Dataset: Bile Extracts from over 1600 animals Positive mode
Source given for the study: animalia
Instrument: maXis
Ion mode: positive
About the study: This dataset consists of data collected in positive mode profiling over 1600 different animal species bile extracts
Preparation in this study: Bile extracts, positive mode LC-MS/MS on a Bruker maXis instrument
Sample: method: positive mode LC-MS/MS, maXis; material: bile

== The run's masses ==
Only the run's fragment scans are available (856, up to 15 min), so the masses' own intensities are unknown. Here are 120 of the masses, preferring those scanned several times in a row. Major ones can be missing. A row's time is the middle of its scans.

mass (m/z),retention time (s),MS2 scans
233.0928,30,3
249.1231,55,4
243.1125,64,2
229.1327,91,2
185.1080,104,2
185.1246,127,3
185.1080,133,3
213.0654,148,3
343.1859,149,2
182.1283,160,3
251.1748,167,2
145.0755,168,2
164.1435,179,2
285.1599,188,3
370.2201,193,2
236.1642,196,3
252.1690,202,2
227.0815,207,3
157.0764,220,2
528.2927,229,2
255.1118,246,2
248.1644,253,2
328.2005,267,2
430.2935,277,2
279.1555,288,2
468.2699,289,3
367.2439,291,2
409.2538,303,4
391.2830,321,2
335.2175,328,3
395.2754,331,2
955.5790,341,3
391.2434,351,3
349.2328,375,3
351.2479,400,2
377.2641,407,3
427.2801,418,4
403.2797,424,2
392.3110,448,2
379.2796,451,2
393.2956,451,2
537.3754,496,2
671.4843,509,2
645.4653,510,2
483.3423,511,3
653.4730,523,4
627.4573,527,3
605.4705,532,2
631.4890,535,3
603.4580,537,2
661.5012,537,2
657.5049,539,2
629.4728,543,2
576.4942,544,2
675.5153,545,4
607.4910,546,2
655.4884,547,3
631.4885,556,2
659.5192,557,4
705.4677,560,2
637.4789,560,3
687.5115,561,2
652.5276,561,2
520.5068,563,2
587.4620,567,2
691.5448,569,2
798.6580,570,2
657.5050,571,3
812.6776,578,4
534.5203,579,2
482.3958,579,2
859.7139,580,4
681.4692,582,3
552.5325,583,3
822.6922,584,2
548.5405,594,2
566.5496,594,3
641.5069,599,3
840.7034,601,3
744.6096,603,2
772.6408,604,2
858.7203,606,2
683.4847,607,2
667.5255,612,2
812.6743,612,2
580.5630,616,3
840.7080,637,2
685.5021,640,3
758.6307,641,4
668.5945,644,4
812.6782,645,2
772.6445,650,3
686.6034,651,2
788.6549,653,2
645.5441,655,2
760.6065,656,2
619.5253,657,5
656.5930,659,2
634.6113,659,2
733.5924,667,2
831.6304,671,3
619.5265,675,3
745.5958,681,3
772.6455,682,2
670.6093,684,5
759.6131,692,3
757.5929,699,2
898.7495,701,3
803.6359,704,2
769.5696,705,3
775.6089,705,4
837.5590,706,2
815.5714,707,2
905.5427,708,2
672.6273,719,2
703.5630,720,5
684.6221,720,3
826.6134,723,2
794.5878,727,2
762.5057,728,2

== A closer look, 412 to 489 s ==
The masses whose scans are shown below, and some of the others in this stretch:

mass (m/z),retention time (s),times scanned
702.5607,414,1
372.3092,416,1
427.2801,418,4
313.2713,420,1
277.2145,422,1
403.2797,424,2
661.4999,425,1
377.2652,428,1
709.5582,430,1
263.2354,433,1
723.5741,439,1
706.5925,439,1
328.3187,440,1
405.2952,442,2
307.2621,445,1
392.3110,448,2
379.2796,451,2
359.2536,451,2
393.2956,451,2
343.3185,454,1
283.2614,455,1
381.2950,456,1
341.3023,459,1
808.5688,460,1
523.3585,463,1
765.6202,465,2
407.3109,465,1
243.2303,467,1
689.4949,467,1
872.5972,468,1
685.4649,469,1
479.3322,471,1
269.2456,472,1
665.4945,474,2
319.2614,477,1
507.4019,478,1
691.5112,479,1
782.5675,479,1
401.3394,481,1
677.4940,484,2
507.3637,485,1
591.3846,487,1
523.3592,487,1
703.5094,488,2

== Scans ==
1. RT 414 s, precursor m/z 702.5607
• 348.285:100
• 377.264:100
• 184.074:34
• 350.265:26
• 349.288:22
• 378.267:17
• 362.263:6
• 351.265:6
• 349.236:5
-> Ranked ion formulas (unconfirmed): C43H76NO6+ 0.12.

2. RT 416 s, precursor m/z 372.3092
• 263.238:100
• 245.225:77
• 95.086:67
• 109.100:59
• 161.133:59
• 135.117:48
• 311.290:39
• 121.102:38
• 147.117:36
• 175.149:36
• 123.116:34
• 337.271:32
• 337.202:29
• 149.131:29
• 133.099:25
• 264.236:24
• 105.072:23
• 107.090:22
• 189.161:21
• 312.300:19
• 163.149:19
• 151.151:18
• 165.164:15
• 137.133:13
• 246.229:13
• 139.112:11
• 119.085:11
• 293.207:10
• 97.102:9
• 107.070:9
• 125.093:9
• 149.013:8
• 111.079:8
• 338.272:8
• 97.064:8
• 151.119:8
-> [M+NH4]+ of MG 18:2, C21H38O4.
Peak assignments: 95.086 C7H11+; 97.064 C6H9O+; 97.102 C7H13+; 107.070 C4H11O3+; 109.100 C8H13+; 111.079 C7H11O+; 119.085 C9H11+; 121.102 C9H13+; 123.116 C9H15+; 133.099 C10H13+; 135.117 C10H15+; 137.133 C10H17+; 139.112 C9H15O+; 147.117 C11H15+; 149.131 C11H17+; 161.133 C12H17+; 163.149 C12H19+; 165.164 C12H21+; 175.149 C13H19+; 189.161 C14H21+; 245.225 C18H29+; 263.238 C18H31O+; 311.290 C20H39O2+ (CH3NO2 lost); 337.271 C21H37O3+ (H2O + NH3 lost)

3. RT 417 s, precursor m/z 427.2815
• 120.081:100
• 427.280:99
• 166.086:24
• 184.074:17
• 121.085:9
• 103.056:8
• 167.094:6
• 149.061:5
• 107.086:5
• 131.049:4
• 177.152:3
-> Ranked ion formulas (unconfirmed): C22H39N2O6+ 0.15.

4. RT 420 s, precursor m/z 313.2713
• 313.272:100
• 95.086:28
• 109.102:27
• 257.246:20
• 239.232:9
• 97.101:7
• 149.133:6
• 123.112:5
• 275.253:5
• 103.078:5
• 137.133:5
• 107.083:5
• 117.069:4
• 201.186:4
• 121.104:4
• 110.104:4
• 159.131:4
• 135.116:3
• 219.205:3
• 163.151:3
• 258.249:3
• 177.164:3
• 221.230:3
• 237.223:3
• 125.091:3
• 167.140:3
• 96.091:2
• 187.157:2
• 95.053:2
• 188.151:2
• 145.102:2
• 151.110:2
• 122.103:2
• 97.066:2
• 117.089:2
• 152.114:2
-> Tentatively the lipid MG 16:0 (C19H38O4, [M+H-H2O]+).
Peak assignments: 95.086 C7H11+; 97.066 C6H9O+; 97.101 C7H13+; 107.083 C8H11+; 109.102 C8H13+; 117.069 C9H9+; 117.089 C6H13O2+; 135.116 C10H15+; 137.133 C10H17+; 145.102 C11H13+; 149.133 C11H17+; 151.110 C10H15O+; 201.186 C12H25O2+; 237.223 C16H29O+ (C3H8O2 lost); 257.246 C16H33O2+ (C3H4O lost); 313.272 C19H37O3+ (precursor)

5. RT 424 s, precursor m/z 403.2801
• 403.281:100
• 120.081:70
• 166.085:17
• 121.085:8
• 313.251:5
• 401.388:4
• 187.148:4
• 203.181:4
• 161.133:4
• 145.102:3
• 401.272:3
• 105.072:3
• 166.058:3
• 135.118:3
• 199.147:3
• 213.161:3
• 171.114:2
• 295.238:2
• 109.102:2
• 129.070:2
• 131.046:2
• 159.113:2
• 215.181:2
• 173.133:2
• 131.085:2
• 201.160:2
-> Ranked ion formulas (unconfirmed): C20H39N2O6+ 0.21.

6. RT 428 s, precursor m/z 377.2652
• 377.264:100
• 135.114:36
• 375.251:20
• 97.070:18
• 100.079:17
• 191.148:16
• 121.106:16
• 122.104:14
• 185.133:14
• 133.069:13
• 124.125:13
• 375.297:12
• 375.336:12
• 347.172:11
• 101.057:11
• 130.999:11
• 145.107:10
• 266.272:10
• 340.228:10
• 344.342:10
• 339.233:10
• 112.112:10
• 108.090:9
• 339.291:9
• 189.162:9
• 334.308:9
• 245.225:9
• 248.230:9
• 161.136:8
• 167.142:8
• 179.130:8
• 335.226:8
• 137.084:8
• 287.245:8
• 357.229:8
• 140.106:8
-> Precursor loses C5H8O4 to 245.225. Small ions: 112.112 C7H14N+.

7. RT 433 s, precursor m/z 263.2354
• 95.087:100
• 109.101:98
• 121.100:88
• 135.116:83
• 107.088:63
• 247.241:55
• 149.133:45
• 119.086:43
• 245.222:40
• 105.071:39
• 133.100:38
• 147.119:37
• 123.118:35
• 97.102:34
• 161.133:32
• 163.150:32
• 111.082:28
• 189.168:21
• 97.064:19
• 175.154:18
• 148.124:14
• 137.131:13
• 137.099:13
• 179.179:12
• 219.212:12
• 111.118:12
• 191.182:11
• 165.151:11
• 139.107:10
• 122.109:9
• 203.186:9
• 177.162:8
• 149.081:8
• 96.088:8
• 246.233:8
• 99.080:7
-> Best ion formula, uncertain: C18H31O+.
Peak assignments: 95.087 C7H11+; 97.064 C6H9O+; 97.102 C7H13+; 99.080 C6H11O+; 105.071 C8H9+; 109.101 C8H13+; 111.082 C7H11O+; 111.118 C8H15+; 119.086 C9H11+; 121.100 C9H13+; 123.118 C9H15+; 133.100 C10H13+; 135.116 C10H15+; 137.131 C10H17+; 149.133 C11H17+; 161.133 C12H17+; 163.150 C12H19+; 177.162 C13H21+ (C5H10O lost); 179.179 C13H23+ (C5H8O lost); 219.212 C16H27+ (C2H4O lost)

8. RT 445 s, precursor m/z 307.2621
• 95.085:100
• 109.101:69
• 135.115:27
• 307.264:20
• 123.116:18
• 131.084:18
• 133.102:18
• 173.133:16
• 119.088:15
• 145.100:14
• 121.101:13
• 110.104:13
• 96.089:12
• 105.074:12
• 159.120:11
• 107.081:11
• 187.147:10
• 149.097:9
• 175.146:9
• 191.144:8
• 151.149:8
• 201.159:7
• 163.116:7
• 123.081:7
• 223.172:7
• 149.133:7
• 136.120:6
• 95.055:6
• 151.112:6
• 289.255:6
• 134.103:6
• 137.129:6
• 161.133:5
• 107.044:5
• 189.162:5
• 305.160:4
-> The ion is C20H35O2+.
Peak assignments: 95.085 C7H11+; 109.101 C8H13+; 121.101 C9H13+; 123.081 C8H11O+; 123.116 C9H15+; 131.084 C10H11+; 133.102 C10H13+; 135.115 C10H15+; 145.100 C11H13+; 149.097 C10H13O+; 149.133 C11H17+; 151.112 C10H15O+; 151.149 C11H19+; 161.133 C12H17+; 175.146 C13H19+; 189.162 C14H21+; 191.144 C13H19O+; 289.255 C20H33O+ (H2O lost); 307.264 C20H35O2+ (precursor)

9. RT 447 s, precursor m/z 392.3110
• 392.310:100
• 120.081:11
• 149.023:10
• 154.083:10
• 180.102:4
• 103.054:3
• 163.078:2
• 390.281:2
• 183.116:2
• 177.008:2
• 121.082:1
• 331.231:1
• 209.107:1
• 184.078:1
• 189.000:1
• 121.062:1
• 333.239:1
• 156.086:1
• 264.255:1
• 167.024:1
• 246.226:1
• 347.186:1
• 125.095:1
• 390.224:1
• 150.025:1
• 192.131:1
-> Best ion formula, uncertain: C22H43NNaO3+. This ion alone may not settle the call.

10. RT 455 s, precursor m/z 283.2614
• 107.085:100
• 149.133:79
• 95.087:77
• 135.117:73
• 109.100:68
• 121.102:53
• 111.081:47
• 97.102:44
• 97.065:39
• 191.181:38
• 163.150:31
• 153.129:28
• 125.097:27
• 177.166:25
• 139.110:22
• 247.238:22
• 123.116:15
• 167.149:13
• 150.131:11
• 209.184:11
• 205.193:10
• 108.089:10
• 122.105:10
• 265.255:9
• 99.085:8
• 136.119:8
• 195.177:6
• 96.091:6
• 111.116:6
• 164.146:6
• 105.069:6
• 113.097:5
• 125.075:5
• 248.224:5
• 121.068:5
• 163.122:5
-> Ion C18H35O2+, likely [M+H]+ of C18H34O2; structure open.
Peak assignments: 95.087 C7H11+; 97.065 C6H9O+; 97.102 C7H13+; 105.069 C8H9+; 107.085 C8H11+; 109.100 C8H13+; 111.081 C7H11O+; 111.116 C8H15+; 113.097 C7H13O+; 121.102 C9H13+; 123.116 C9H15+; 125.097 C8H13O+; 135.117 C10H15+; 139.110 C9H15O+; 149.133 C11H17+; 205.193 C15H25+

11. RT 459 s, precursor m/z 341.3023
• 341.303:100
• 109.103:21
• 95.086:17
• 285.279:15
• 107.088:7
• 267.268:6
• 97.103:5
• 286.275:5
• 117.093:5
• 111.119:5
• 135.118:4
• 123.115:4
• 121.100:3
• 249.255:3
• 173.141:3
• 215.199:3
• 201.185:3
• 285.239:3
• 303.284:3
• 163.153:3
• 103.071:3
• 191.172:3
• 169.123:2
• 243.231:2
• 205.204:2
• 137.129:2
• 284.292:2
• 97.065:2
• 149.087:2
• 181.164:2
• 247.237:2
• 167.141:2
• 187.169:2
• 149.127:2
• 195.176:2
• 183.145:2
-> Precursor loses C4H8 to 285.239. Small ions: 163.153 C6H19N4O+, 135.118 C10H15+, 95.086 C7H11+.

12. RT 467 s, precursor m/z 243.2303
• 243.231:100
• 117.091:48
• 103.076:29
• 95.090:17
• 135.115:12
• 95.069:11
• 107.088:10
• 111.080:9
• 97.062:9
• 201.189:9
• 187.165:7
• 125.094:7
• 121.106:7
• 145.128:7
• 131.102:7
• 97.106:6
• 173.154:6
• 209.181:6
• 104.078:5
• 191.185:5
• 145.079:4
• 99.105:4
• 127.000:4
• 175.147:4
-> Tentatively Methyl tetradecanoate, CCCCCCCCCCCCCC(=O)OC or a related isomer (C15H30O2, [M+H]+).

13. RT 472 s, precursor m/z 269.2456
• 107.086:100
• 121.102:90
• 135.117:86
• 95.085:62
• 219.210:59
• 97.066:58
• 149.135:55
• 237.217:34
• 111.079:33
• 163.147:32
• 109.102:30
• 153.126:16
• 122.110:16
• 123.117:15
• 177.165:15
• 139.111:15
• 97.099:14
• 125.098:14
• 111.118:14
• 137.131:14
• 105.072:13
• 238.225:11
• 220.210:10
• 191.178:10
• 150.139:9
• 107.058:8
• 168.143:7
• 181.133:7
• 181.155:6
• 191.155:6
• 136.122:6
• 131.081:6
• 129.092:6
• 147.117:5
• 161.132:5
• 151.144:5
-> The ion is C17H33O2+.
Peak assignments: 95.085 C7H11+; 97.066 C6H9O+; 97.099 C7H13+; 105.072 C8H9+; 107.086 C8H11+; 109.102 C8H13+; 111.079 C7H11O+; 111.118 C8H15+; 121.102 C9H13+; 123.117 C9H15+; 129.092 C7H13O2+; 135.117 C10H15+; 137.131 C10H17+; 139.111 C9H15O+; 147.117 C11H15+; 153.126 C10H17O+; 191.178 C14H23+; 219.210 C16H27+

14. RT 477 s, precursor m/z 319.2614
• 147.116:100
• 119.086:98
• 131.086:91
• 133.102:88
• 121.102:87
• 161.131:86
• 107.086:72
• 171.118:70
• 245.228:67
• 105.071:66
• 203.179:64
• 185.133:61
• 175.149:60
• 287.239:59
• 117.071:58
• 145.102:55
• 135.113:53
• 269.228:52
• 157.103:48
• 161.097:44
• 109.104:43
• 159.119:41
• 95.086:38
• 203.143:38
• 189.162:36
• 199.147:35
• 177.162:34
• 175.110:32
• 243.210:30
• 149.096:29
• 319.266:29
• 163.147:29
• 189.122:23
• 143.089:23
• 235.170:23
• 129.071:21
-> [M+H]+ of C21H34O2. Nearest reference: FA 20:4 methyl ester; the fit is partial.
Peak assignments: 95.086 C7H11+; 105.071 C8H9+; 107.086 C8H11+; 119.086 C9H11+; 121.102 C9H13+; 131.086 C10H11+; 133.102 C10H13+; 147.116 C11H15+; 149.096 C10H13O+; 161.097 C11H13O+; 161.131 C12H17+; 163.147 C12H19+; 171.118 C13H15+; 175.110 C12H15O+; 175.149 C13H19+; 177.162 C13H21+; 189.162 C14H21+; 203.143 C14H19O+; 203.179 C15H23+; 235.170 C15H23O2+ (C6H12 lost); 245.228 C18H29+ (C3H6O2 lost); 269.228 C20H29+; 287.239 C20H31O+ (CH4O lost); 319.266 C21H35O2+ (precursor)

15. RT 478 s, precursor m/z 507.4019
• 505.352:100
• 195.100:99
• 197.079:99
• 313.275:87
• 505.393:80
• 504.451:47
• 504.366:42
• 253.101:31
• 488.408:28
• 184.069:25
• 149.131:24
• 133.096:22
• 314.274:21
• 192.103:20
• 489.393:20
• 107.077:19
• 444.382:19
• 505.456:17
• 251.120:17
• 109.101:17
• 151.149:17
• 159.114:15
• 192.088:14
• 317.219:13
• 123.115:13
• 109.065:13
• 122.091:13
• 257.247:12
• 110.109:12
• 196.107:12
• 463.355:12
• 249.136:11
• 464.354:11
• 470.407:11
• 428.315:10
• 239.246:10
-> Precursor loses H2O to 489.393. Small ions: 151.149 C11H19+.

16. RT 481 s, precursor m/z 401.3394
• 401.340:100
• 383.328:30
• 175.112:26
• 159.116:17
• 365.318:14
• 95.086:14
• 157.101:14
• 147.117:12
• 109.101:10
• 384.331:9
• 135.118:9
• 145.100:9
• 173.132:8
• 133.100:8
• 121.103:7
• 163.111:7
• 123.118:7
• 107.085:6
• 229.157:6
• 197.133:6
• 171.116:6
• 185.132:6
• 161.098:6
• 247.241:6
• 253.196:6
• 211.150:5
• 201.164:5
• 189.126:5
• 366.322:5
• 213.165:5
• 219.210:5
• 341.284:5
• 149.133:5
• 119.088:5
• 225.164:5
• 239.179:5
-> C27H44O2, seen as [M+H]+. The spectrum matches 7-Oxocholesterol, C12CCC3(C)C(C(C)CCCC(C)C)CCC3C1C(=O)C=C1CC(O)CCC12C (MSI level 2).
Peak assignments: 95.086 C7H11+; 107.085 C8H11+; 109.101 C8H13+; 123.118 C9H15+; 133.100 C10H13+; 135.118 C10H15+; 145.100 C11H13+; 147.117 C11H15+; 149.133 C11H17+; 157.101 C12H13+; 159.116 C12H15+; 161.098 C11H13O+; 163.111 C11H15O+; 171.116 C13H15+; 173.132 C13H17+; 175.112 C12H15O+; 185.132 C14H17+; 189.126 C13H17O+; 197.133 C15H17+; 211.150 C16H19+; 213.165 C16H21+; 229.157 C16H21O+; 247.241 C18H31+; 341.284 C24H37O+ (C3H8O lost); 365.318 C27H41+ (2 H2O lost); 383.328 C27H43O+ (H2O lost); 401.340 C27H45O2+ (precursor)

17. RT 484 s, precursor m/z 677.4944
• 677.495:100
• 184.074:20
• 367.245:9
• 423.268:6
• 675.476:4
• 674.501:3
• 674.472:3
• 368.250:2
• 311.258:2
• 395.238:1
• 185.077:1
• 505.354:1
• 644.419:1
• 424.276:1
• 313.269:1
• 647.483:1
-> Ranked ion formulas (unconfirmed): C40H69O8+ 0.11.

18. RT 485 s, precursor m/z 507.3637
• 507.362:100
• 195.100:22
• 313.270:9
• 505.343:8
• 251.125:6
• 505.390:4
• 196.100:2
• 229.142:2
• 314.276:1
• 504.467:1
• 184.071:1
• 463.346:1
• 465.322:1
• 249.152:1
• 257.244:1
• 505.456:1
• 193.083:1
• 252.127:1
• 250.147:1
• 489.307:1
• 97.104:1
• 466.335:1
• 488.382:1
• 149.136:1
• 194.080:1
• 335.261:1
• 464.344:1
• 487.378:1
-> Best ion formula, uncertain: C28H52NaO6+.
Peak assignments: 313.270 C19H37O3+; 465.322 C25H46NaO6+ (C3H6 lost); 507.362 C28H52NaO6+ (precursor)

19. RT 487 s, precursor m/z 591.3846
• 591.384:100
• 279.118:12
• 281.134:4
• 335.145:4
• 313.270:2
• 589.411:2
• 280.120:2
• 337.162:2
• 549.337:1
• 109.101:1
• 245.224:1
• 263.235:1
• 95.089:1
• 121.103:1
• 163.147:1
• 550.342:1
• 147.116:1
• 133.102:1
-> Precursor loses C3H6 to 549.337. Small ions: 121.103 C9H13+, 109.101 C8H13+.

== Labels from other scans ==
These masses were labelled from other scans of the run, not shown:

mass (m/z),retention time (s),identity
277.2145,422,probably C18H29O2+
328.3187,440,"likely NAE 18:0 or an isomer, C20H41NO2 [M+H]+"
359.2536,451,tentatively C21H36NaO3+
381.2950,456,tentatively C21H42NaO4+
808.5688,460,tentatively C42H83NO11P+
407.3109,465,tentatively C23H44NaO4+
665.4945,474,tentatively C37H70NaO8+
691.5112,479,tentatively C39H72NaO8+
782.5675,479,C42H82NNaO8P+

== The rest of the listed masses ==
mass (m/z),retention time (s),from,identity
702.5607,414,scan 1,unassigned
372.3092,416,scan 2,"MG 18:2, C21H38O4 [M+NH4]+"
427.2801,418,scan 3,unassigned
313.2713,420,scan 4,"tentatively MG 16:0, C19H38O4 [M+H-H2O]+"
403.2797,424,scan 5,unassigned
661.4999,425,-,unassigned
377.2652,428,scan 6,unassigned
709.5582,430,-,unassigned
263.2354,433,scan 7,tentatively C18H31O+
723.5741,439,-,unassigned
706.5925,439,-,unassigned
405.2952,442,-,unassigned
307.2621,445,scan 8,C20H35O2+
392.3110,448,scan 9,tentatively C22H43NNaO3+
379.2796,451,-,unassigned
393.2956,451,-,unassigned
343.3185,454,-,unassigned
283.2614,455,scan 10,probably C18H34O2 [M+H]+
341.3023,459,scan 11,unassigned
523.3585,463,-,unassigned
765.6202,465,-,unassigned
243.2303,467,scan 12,"tentatively Methyl tetradecanoate or an isomer, C15H30O2 [M+H]+"
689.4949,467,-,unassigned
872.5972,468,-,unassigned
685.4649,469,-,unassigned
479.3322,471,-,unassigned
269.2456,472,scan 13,C17H33O2+
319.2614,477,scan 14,"tentatively FA 20:4 methyl ester or an isomer, C21H34O2 [M+H]+"
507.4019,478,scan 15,unassigned
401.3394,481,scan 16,"putatively 7-Oxocholesterol, C27H44O2 [M+H]+"
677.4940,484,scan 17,unassigned
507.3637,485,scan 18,tentatively C28H52NaO6+
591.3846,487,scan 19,unassigned
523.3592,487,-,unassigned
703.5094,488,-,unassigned